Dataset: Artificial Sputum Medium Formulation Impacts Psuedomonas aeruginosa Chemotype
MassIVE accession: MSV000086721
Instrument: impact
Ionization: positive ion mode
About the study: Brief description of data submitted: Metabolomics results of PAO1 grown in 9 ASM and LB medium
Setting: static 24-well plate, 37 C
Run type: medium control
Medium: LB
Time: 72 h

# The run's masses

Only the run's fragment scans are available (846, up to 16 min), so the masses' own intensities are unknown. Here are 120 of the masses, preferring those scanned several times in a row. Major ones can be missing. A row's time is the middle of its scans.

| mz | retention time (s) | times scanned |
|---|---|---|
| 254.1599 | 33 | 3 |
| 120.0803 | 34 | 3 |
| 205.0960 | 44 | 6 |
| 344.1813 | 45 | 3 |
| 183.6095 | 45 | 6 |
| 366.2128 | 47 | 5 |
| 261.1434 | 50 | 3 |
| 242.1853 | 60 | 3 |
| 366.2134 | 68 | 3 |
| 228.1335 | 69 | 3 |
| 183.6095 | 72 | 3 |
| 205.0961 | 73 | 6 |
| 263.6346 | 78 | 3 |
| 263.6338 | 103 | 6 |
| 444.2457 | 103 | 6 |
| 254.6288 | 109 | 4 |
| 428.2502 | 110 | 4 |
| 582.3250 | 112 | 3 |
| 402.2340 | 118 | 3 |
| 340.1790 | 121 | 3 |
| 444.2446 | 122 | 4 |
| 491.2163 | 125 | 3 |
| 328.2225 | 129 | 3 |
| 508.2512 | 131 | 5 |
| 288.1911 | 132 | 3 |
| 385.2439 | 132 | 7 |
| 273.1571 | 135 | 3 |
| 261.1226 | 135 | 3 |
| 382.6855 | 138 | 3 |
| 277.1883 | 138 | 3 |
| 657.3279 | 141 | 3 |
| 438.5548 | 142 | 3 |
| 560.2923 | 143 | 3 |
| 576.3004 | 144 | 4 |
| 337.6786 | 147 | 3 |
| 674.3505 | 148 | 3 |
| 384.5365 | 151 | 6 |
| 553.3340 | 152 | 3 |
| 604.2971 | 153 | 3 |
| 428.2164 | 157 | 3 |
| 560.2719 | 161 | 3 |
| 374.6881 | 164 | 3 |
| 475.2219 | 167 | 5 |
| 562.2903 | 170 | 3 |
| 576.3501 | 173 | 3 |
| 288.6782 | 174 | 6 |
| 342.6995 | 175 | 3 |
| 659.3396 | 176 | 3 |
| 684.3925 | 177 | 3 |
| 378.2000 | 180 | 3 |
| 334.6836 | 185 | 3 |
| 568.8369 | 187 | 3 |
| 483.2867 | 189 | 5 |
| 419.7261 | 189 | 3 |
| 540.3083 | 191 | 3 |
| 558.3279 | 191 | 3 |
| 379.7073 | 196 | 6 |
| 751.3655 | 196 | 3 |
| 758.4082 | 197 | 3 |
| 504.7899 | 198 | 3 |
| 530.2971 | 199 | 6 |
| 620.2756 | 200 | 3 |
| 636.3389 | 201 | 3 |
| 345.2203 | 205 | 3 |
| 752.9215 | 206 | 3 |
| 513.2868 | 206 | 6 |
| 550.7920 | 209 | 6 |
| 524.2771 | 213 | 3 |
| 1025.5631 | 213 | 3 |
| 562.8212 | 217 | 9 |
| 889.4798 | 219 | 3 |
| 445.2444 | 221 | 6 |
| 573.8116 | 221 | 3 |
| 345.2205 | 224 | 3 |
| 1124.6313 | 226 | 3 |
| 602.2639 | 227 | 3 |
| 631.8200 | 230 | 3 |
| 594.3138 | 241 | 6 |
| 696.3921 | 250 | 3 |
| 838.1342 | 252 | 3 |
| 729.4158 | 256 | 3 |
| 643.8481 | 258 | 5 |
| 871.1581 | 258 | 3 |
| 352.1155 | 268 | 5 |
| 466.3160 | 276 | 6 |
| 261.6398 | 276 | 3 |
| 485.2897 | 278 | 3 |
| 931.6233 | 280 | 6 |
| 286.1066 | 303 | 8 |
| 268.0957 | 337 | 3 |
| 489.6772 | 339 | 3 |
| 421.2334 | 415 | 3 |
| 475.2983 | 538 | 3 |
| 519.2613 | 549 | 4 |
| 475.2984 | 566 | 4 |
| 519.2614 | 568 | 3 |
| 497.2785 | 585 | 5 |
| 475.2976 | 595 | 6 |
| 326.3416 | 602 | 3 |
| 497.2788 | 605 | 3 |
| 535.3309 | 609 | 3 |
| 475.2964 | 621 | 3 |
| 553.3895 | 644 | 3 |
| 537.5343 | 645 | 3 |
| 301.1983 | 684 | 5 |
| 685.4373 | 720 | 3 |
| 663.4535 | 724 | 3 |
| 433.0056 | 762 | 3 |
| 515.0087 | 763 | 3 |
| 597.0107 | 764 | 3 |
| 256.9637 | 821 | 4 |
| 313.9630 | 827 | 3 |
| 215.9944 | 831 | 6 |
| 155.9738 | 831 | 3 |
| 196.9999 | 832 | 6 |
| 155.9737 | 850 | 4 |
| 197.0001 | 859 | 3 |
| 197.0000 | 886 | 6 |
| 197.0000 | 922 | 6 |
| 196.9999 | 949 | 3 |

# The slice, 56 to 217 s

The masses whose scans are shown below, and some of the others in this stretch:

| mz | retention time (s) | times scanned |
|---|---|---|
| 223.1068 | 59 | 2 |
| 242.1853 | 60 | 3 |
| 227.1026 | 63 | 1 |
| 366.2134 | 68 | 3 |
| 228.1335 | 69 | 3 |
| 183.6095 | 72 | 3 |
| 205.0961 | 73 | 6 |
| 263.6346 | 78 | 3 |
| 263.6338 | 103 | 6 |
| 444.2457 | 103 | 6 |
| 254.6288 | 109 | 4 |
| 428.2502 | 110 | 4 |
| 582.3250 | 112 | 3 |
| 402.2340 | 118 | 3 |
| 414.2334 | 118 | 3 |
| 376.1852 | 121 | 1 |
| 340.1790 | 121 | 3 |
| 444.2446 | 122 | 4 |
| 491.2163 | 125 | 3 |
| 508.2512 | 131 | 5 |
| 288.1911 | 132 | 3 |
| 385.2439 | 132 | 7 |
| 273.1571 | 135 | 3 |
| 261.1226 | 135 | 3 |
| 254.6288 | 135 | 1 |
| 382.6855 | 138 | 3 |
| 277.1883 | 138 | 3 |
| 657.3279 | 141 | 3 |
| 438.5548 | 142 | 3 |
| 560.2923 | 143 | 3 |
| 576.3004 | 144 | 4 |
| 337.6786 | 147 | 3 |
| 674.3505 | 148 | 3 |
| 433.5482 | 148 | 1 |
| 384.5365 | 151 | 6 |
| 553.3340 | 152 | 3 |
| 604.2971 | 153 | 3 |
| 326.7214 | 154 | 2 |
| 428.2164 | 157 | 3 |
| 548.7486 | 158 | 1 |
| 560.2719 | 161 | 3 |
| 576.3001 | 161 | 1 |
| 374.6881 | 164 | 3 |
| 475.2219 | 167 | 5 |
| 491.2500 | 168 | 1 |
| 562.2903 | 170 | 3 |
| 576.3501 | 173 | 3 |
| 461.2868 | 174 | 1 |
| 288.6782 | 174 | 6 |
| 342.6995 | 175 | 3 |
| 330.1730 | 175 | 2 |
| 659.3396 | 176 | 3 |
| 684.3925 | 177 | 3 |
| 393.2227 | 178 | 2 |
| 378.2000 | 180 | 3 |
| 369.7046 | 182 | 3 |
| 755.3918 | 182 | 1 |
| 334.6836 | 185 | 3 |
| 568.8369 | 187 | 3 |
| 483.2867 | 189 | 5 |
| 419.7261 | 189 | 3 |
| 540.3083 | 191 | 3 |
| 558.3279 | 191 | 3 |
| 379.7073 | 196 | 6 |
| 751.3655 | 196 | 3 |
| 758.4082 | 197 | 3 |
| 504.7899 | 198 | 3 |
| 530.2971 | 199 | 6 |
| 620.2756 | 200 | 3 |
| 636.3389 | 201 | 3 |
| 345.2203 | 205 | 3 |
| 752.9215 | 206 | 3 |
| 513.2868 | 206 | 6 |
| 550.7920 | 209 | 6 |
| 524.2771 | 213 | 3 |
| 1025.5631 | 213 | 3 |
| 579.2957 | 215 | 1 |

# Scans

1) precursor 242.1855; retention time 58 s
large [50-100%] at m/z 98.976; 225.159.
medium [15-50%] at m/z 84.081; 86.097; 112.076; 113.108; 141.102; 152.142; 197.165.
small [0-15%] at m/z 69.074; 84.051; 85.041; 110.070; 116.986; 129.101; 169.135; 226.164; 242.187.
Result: Neutral losses: NH3 to 225.159, CH3NO to 197.165. Small ions: 113.108 C6H13N2+, 86.097 C5H12N+, 85.041 C3H5N2O+, 84.081 C5H10N+. Often a marker: 86.097 (leucine or isoleucine immonium), 84.081 (lysine or pipecolate immonium); isomers are possible. Formula: undetermined. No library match.

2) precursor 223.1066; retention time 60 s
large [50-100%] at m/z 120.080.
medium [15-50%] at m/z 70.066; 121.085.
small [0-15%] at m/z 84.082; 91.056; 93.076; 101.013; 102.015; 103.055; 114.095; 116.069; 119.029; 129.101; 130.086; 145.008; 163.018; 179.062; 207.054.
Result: Best ion formula, uncertain: C11H15N2O3+. (p = 0.68).
Annotated peaks:
m/z 130.086 C6H12NO2+ (C5H3NO lost)
m/z 120.080 C8H10N+
m/z 116.069 C5H10NO2+
m/z 103.055 C8H7+
m/z 70.066 C4H8N+

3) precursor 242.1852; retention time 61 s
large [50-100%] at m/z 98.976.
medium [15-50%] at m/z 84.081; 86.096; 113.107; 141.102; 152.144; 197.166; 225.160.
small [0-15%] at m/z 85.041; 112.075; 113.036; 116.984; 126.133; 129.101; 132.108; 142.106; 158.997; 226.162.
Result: Neutral losses: NH3 to 225.160. Small ions: 152.144 C10H18N+, 113.107 C6H13N2+, 86.096 C5H12N+, 84.081 C5H10N+. Often a marker: 86.096 (leucine or isoleucine immonium), 84.081 (lysine or pipecolate immonium); isomers are possible. Formula: undetermined. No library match.

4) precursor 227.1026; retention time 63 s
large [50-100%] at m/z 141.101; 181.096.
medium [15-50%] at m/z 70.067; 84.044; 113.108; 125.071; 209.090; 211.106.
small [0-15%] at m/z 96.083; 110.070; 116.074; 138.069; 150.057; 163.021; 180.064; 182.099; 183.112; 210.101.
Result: Likely formula C10H14N2O4 ([M+H]+, ion C10H15N2O4+). (p = 0.94).
Annotated peaks:
m/z 209.090 C10H13N2O3+ (H2O lost)
m/z 183.112 C9H15N2O2+ (CO2 lost)
m/z 181.096 C9H13N2O2+ (CH2O2 lost)
m/z 180.064 C9H10NO3+ (CH5NO lost)
m/z 141.101 C7H13N2O+ (C3H2O3 lost)
m/z 125.071 C6H9N2O+
m/z 113.108 C6H13N2+
m/z 84.044 C4H6NO+
Chance of each structure for C10H14N2O4 [M+H]+:
Cyclo(Pro-Glu), O=C(O)CCC1NC(=O)C2CCCN2C1=O 0.50
none of these 0.50

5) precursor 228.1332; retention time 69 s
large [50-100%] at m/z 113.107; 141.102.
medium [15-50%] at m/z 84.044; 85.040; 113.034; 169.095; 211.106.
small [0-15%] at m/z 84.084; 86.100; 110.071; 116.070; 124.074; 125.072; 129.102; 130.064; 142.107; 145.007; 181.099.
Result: Likely formula C10H17N3O3 ([M+H]+, ion C10H18N3O3+). (p = 0.95).
Annotated peaks:
m/z 211.106 C10H15N2O3+ (NH3 lost)
m/z 169.095 C8H13N2O2+ (C2H5NO lost)
m/z 141.102 C7H13N2O+ (C3H5NO2 lost)
m/z 130.064 C9H8N+
m/z 129.102 C6H13N2O+ (C4H5NO2 lost)
m/z 125.072 C6H9N2O+
m/z 116.070 C5H10NO2+
m/z 113.107 C6H13N2+
m/z 113.034 C4H5N2O2+
m/z 110.071 C5H8N3+
m/z 85.040 C3H5N2O+
m/z 84.044 C4H6NO+
Chance of each structure for C10H17N3O3 [M+H]+:
CC(C)CC1NC(=O)C(CC(N)=O)NC1=O 0.13
Cordycedipeptide A, CCC(C)C1NC(=O)C(CC(N)=O)NC1=O 0.13
none of these 0.74

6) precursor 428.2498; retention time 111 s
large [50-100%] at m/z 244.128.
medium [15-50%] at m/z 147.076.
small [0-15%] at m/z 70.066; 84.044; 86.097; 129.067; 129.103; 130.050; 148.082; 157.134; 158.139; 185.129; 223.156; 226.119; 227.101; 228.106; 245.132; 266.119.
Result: Likely formula C19H33N5O6 ([M+H]+, ion C19H34N5O6+). (p = 0.98). Class: Polypeptides.
Annotated peaks:
m/z 244.128 C10H18N3O4+
m/z 227.101 C10H15N2O4+
m/z 157.134 C8H17N2O+
m/z 147.076 C5H11N2O3+
m/z 130.050 C5H8NO3+
m/z 86.097 C5H12N+
m/z 70.066 C4H8N+
Chance of each structure for C19H33N5O6 [M+H]+:
CCC(C)C(NC(=O)C(C)N)C(=O)N1CCCC1C(=O)NC(CCC(N)=O)C(=O)O (in silico) 0.10
CC(C)CC(NC(=O)C(C)N)C(=O)N1CCCC1C(=O)NC(CCC(N)=O)C(=O)O (in silico) 0.07
none of these 0.83

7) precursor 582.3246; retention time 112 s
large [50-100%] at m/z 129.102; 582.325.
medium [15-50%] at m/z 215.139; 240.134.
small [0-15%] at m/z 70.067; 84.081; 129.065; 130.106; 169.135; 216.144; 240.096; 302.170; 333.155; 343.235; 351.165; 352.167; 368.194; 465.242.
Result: Likely formula C26H43N7O8 ([M+H]+, ion C26H44N7O8+). (p = 0.96).
Annotated peaks:
m/z 582.325 precursor
m/z 465.242 C21H33N6O6+
m/z 368.194 C16H26N5O5+
m/z 351.165 C16H23N4O5+
m/z 240.134 C11H18N3O3+
m/z 215.139 C10H19N2O3+
m/z 129.102 C6H13N2O+
m/z 84.081 C5H10N+

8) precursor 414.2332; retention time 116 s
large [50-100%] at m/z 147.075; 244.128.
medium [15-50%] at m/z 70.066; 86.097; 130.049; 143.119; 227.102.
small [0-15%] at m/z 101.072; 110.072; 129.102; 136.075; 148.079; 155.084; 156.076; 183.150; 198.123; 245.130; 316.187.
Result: Likely formula C18H31N5O6 ([M+H]+, ion C18H32N5O6+). (p = 0.97).
Annotated peaks:
m/z 316.187 C14H26N3O5+ (C4H6N2O lost)
m/z 244.128 C10H18N3O4+
m/z 227.102 C10H15N2O4+
m/z 198.123 C9H16N3O2+
m/z 156.076 C6H10N3O2+
m/z 155.084 C12H11+
m/z 147.075 C5H11N2O3+
m/z 143.119 C7H15N2O+
m/z 136.075 C8H10NO+
m/z 130.049 C5H8NO3+
m/z 129.102 C6H13N2O+
m/z 110.072 C5H8N3+
m/z 101.072 C4H9N2O+
m/z 86.097 C5H12N+
m/z 70.066 C4H8N+
Chance of each structure for C18H31N5O6 [M+H]+:
CCC(C)C(NC(=O)CN)C(=O)N1CCCC1C(=O)NC(CCC(N)=O)C(=O)O (in silico) 0.11
CC(C)CC(NC(=O)CN)C(=O)N1CCCC1C(=O)NC(CCC(N)=O)C(=O)O (in silico) 0.10
none of these 0.79

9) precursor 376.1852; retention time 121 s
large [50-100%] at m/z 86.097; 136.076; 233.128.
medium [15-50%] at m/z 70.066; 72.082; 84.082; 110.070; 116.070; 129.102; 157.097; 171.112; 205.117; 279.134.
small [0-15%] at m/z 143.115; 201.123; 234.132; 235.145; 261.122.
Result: Small ions: 116.070 C5H10NO2+, 86.097 C5H12N+, 84.082 C5H10N+, 72.082 C4H10N+, 70.066 C4H8N+. Often a marker: 86.097 (leucine or isoleucine immonium), 84.082 (lysine or pipecolate immonium), 70.066 (proline immonium); isomers are possible. Tentative formulas, best first: C19H26N3O5+, score 0.22. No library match.

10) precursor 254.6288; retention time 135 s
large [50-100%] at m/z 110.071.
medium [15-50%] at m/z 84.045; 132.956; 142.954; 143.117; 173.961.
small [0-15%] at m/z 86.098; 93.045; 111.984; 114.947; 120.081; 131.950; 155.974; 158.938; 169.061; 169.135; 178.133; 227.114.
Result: Formula: undetermined. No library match.

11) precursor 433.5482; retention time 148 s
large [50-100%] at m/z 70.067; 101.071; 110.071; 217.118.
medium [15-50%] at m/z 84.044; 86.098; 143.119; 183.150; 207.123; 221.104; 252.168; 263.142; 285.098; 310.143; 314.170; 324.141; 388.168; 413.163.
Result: Small ions: 143.119 C7H15N2O+, 101.071 C4H9N2O+, 84.044 C4H6NO+. Often a marker: 84.044 (glutamate or glutamine fragment); isomers are possible. Formula: undetermined. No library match.

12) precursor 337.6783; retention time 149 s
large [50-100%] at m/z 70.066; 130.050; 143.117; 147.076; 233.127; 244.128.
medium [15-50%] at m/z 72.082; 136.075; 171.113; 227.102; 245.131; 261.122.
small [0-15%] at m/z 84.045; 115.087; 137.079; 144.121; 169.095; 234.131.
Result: Small ions: 130.050 C5H8NO3+, 115.087 C5H11N2O+, 84.045 C4H6NO+, 72.082 C4H10N+, 70.066 C4H8N+. Often a marker: 70.066 (proline immonium); isomers are possible. Formula: undetermined. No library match.

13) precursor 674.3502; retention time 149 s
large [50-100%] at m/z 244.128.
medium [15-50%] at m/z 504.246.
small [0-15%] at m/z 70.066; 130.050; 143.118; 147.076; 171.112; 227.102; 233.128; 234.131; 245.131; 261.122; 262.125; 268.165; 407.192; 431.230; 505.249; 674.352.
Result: Tentatively CC(N)C(=O)NC(C(=O)N1CCCC1C(=O)NC(Cc1ccc(O)cc1)C(=O)N1CCCC1C(=O)NC(CCC(N)=O)C(=O)O)C(C)C or a related isomer (C32H47N7O9, [M+H]+). (p = 0.51).
Annotated peaks:
m/z 674.352 precursor
m/z 268.165 C13H22N3O3+
m/z 261.122 C14H17N2O3+
m/z 233.128 C13H17N2O2+
m/z 147.076 C5H11N2O3+

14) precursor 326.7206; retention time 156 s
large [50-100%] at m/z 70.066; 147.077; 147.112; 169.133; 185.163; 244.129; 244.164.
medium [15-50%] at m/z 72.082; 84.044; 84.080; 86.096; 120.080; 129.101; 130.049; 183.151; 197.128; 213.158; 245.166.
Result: Small ions: 120.080 C8H10N+, 86.096 C5H12N+, 84.080 C5H10N+, 84.044 C4H6NO+, 70.066 C4H8N+. Often a marker: 120.080 (phenylalanine immonium), 86.096 (leucine or isoleucine immonium), 84.080 (lysine or pipecolate immonium); isomers are possible. Formula: undetermined. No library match.

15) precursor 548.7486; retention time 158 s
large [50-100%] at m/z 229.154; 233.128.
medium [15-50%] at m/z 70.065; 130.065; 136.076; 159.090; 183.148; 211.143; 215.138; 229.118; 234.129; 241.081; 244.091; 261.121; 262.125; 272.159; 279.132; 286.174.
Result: Small ions: 136.076 C8H10NO+, 130.065 C9H8N+, 70.065 C4H8N+. Often a marker: 136.076 (tyrosine immonium), 130.065 (indole methylene), 70.065 (proline immonium); isomers are possible. Formula: undetermined. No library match.

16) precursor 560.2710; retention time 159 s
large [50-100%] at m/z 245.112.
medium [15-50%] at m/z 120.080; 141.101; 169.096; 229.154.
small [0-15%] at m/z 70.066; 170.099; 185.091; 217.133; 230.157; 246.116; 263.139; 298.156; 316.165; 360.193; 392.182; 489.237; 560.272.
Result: Likely CC(N)C(=O)N1CCCC1C(=O)NC(Cc1ccccc1)C(=O)N1CCCC1C(=O)NC(CCC(=O)O)C(=O)O or a close isomer (C27H37N5O8, [M+H]+). (p = 0.77).
Annotated peaks:
m/z 560.272 precursor
m/z 316.165 C17H22N3O3+
m/z 245.112 C10H17N2O5+
m/z 229.154 C11H21N2O3+
m/z 217.133 C13H17N2O+
m/z 169.096 C8H13N2O2+
m/z 141.101 C7H13N2O+
m/z 120.080 C8H10N+
m/z 70.066 C4H8N+

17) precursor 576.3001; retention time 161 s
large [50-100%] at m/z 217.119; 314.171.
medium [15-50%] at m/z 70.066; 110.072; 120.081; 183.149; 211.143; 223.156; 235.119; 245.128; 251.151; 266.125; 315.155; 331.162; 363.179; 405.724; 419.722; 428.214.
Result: Best ion formula, uncertain: C23H42N7O10+. The call may need more than this one scan. (p = 0.75).
Annotated peaks:
m/z 428.214 C18H30N5O7+
m/z 331.162 C13H23N4O6+
m/z 251.151 C12H19N4O2+
m/z 245.128 C14H17N2O2+
m/z 223.156 C11H19N4O+
m/z 211.143 C11H19N2O2+
m/z 183.149 C10H19N2O+
m/z 120.081 C8H10N+
m/z 110.072 C5H8N3+

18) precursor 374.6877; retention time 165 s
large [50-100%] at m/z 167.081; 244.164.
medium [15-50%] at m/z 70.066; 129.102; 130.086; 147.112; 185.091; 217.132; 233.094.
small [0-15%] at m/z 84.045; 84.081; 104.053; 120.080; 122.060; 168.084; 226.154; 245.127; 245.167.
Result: Small ions: 120.080 C8H10N+, 84.081 C5H10N+, 84.045 C4H6NO+, 70.066 C4H8N+. Often a marker: 70.066 (proline immonium); isomers are possible. Formula: undetermined. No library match.

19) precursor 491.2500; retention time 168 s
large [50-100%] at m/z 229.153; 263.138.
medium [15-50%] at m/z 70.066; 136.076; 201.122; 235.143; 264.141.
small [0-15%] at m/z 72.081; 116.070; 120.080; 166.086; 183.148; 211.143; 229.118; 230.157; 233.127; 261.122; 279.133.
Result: Likely formula C24H34N4O7 ([M+H]+, ion C24H35N4O7+). (p = 0.86).
Annotated peaks:
m/z 279.133 C14H19N2O4+
m/z 263.138 C14H19N2O3+
m/z 261.122 C14H17N2O3+
m/z 235.143 C13H19N2O2+
m/z 233.127 C13H17N2O2+
m/z 229.153 C11H21N2O3+
m/z 229.118 C10H17N2O4+
m/z 211.143 C11H19N2O2+
m/z 201.122 C9H17N2O3+
m/z 183.148 C10H19N2O+
m/z 166.086 C9H12NO2+
m/z 136.076 C8H10NO+
m/z 120.080 C8H10N+
m/z 116.070 C5H10NO2+
m/z 72.081 C4H10N+
m/z 70.066 C4H8N+
Chance of each structure for C24H34N4O7 [M+H]+:
CC(C)C(NC(=O)C(N)CCC(=O)O)C(=O)N1CCCC1C(=O)NC(Cc1ccccc1)C(=O)O (in silico) 0.10
CCC(C)C(NC(=O)C(N)CC(=O)O)C(=O)N1CCCC1C(=O)NC(Cc1ccccc1)C(=O)O 0.05
CC(C)C(N)C(=O)NC(CCC(=O)O)C(=O)N1CCCC1C(=O)NC(Cc1ccccc1)C(=O)O (in silico) 0.04
none of these 0.81

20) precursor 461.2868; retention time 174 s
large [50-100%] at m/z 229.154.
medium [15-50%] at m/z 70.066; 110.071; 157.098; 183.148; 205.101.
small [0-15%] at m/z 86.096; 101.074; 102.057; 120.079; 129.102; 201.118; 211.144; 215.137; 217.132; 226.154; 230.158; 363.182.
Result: Small ions: 86.096 C5H12N+, 70.066 C4H8N+. Often a marker: 70.066 (proline immonium); isomers are possible. Formula: undetermined. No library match.

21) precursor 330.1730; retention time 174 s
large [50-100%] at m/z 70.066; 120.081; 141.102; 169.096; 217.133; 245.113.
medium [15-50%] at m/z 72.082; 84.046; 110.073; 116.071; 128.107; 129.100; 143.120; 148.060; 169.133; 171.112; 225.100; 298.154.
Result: Small ions: 120.081 C8H10N+, 116.071 C5H10NO2+, 72.082 C4H10N+, 70.066 C4H8N+. Often a marker: 120.081 (phenylalanine immonium), 70.066 (proline immonium); isomers are possible. Formula: undetermined. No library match.

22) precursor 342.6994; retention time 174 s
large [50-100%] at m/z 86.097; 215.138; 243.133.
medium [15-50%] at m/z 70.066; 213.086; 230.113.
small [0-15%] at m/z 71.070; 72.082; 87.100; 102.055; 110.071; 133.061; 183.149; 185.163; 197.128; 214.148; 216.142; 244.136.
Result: Small ions: 102.055 C4H8NO2+, 86.097 C5H12N+, 72.082 C4H10N+, 70.066 C4H8N+. Often a marker: 86.097 (leucine or isoleucine immonium), 70.066 (proline immonium); isomers are possible. Formula: undetermined. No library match.

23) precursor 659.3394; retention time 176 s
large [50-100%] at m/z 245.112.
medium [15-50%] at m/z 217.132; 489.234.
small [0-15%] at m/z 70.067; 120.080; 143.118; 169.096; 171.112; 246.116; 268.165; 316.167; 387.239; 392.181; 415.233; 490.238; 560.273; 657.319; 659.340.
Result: Likely CC(NC(=O)C(N)C(C)C)C(=O)N1CCCC1C(=O)NC(Cc1ccccc1)C(=O)N1CCCC1C(=O)NC(CCC(=O)O)C(=O)O or a close isomer (C32H46N6O9, [M+H]+). (p = 0.80).
Annotated peaks:
m/z 659.340 precursor
m/z 392.181 C19H26N3O6+
m/z 268.165 C13H22N3O3+
m/z 217.132 C13H17N2O+

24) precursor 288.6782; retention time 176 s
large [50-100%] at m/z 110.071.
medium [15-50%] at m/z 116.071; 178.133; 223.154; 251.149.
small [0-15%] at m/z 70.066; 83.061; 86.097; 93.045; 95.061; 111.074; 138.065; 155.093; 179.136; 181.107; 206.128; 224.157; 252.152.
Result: Small ions: 86.097 C5H12N+, 70.066 C4H8N+. Formula: undetermined. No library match.

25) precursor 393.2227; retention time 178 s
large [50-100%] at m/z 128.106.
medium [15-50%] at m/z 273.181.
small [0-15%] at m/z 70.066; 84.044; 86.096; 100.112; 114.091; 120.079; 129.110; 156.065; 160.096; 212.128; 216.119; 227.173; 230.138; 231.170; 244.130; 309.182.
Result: Likely formula C17H32N2O8 ([M+H]+, ion C17H33N2O8+). (p = 0.84).
Annotated peaks:
m/z 309.182 C16H25N2O4+
m/z 273.181 C13H25N2O4+
m/z 231.170 C11H23N2O3+
m/z 230.138 C11H20NO4+
m/z 212.128 C11H18NO3+
m/z 160.096 C7H14NO3+
m/z 156.065 C7H10NO3+
m/z 128.106 C7H14NO+
m/z 114.091 C6H12NO+
m/z 100.112 C6H14N+
m/z 86.096 C5H12N+
m/z 70.066 C4H8N+

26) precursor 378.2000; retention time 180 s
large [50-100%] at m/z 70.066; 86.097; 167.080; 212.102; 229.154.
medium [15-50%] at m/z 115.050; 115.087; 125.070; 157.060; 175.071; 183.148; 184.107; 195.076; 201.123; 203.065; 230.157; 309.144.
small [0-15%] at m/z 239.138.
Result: Likely magnesium adduct ion: MgC18H30N2O5+. (p = 0.60)

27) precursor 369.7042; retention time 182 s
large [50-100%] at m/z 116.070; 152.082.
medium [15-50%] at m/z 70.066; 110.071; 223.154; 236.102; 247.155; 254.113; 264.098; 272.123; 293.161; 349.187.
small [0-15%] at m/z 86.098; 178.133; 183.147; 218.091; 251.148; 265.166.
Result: Small ions: 116.070 C5H10NO2+, 70.066 C4H8N+. Often a marker: 70.066 (proline immonium); isomers are possible. Formula: undetermined. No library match.

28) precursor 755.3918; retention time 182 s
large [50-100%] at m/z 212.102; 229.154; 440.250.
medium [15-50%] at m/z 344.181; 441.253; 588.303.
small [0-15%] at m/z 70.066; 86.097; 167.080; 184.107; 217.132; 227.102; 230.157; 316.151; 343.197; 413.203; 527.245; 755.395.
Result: Likely formula C33H54N8O12 ([M+H]+, ion C33H55N8O12+). (p = 0.78).
Annotated peaks:
m/z 755.395 precursor
m/z 229.154 C11H21N2O3+
m/z 212.102 C9H14N3O3+
m/z 184.107 C8H14N3O2+
m/z 167.080 C8H11N2O2+
m/z 86.097 C5H12N+
m/z 70.066 C4H8N+

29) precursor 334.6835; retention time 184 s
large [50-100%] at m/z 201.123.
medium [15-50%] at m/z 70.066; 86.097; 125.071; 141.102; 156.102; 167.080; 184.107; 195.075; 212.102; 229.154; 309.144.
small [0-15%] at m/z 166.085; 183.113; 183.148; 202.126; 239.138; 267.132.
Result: Small ions: 86.097 C5H12N+, 70.066 C4H8N+. Often a marker: 86.097 (leucine or isoleucine immonium), 70.066 (proline immonium); isomers are possible. Formula: undetermined. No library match.

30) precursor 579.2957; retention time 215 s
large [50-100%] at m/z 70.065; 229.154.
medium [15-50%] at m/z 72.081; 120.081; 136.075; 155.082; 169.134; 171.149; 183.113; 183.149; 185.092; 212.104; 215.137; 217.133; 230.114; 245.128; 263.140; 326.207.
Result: Small ions: 169.134 C9H17N2O+, 120.081 C8H10N+, 72.081 C4H10N+, 70.065 C4H8N+. Often a marker: 120.081 (phenylalanine immonium), 70.065 (proline immonium); isomers are possible. Formula: undetermined. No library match.

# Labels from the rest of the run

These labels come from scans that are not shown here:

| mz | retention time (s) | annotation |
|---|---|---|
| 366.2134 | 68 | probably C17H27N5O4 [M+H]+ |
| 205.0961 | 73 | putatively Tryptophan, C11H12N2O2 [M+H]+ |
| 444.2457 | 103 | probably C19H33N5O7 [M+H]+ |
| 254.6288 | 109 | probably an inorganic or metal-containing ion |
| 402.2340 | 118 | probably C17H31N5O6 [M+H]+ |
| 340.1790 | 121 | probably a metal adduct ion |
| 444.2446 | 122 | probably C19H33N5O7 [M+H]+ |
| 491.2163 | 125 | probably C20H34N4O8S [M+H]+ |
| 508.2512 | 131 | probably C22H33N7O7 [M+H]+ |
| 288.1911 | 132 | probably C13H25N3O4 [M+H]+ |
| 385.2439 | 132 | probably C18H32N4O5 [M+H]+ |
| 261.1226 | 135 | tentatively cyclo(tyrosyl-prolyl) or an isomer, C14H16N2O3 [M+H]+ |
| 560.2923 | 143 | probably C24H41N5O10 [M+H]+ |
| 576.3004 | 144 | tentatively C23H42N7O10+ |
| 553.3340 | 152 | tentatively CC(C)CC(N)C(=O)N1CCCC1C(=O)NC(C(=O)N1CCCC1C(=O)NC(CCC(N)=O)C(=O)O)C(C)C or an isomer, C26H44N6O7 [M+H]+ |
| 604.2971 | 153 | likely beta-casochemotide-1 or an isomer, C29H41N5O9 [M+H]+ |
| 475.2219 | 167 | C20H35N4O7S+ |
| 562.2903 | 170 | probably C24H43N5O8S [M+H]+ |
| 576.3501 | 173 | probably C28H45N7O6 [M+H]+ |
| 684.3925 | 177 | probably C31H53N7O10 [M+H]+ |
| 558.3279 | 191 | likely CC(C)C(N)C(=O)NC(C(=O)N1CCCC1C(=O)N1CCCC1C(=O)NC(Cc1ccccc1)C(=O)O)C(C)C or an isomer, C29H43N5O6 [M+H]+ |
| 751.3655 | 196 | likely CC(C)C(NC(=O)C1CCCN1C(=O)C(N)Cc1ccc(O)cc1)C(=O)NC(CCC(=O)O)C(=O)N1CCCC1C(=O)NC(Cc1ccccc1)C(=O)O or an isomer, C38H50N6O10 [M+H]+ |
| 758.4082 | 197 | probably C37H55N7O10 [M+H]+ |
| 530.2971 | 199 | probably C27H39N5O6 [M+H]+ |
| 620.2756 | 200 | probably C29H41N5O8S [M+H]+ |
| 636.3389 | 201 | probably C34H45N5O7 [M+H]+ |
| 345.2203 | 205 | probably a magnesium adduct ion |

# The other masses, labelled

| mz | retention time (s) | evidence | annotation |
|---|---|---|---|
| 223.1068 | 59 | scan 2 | tentatively C11H15N2O3+ |
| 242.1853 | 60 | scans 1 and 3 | unlabelled |
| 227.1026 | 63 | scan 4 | probably C10H14N2O4 [M+H]+ |
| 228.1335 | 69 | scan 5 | probably C10H17N3O3 [M+H]+ |
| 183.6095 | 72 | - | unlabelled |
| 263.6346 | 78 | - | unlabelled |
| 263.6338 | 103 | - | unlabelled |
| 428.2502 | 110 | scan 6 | probably C19H33N5O6 [M+H]+ |
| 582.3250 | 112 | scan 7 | probably C26H43N7O8 [M+H]+ |
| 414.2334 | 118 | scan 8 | probably C18H31N5O6 [M+H]+ |
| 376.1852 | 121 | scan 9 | unlabelled |
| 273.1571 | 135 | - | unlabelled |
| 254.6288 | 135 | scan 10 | unlabelled |
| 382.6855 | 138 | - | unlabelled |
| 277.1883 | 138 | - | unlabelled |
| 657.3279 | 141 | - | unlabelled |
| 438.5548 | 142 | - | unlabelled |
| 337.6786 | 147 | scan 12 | unlabelled |
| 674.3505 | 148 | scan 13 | tentatively CC(N)C(=O)NC(C(=O)N1CCCC1C(=O)NC(Cc1ccc(O)cc1)C(=O)N1CCCC1C(=O)NC(CCC(N)=O)C(=O)O)C(C)C or an isomer, C32H47N7O9 [M+H]+ |
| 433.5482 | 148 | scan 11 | unlabelled |
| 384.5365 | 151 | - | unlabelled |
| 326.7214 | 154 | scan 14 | unlabelled |
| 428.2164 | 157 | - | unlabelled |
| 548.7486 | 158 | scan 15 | unlabelled |
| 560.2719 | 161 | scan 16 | likely CC(N)C(=O)N1CCCC1C(=O)NC(Cc1ccccc1)C(=O)N1CCCC1C(=O)NC(CCC(=O)O)C(=O)O or an isomer, C27H37N5O8 [M+H]+ |
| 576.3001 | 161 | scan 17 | tentatively C23H42N7O10+ |
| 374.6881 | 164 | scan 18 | unlabelled |
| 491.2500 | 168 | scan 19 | probably C24H34N4O7 [M+H]+ |
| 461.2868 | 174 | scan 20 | unlabelled |
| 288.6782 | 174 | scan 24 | unlabelled |
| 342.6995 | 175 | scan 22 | unlabelled |
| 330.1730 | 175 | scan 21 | unlabelled |
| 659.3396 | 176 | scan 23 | likely CC(NC(=O)C(N)C(C)C)C(=O)N1CCCC1C(=O)NC(Cc1ccccc1)C(=O)N1CCCC1C(=O)NC(CCC(=O)O)C(=O)O or an isomer, C32H46N6O9 [M+H]+ |
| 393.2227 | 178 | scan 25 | probably C17H32N2O8 [M+H]+ |
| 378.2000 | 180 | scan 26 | probably a magnesium adduct ion |
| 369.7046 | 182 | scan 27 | unlabelled |
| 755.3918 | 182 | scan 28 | probably C33H54N8O12 [M+H]+ |
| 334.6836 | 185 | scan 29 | unlabelled |
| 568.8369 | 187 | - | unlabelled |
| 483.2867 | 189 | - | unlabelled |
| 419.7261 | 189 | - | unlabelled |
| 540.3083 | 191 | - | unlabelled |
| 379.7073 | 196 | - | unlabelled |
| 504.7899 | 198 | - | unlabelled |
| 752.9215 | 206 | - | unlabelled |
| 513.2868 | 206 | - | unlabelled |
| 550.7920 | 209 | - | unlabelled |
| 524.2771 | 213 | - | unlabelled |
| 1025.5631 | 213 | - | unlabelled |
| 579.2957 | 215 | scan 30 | unlabelled |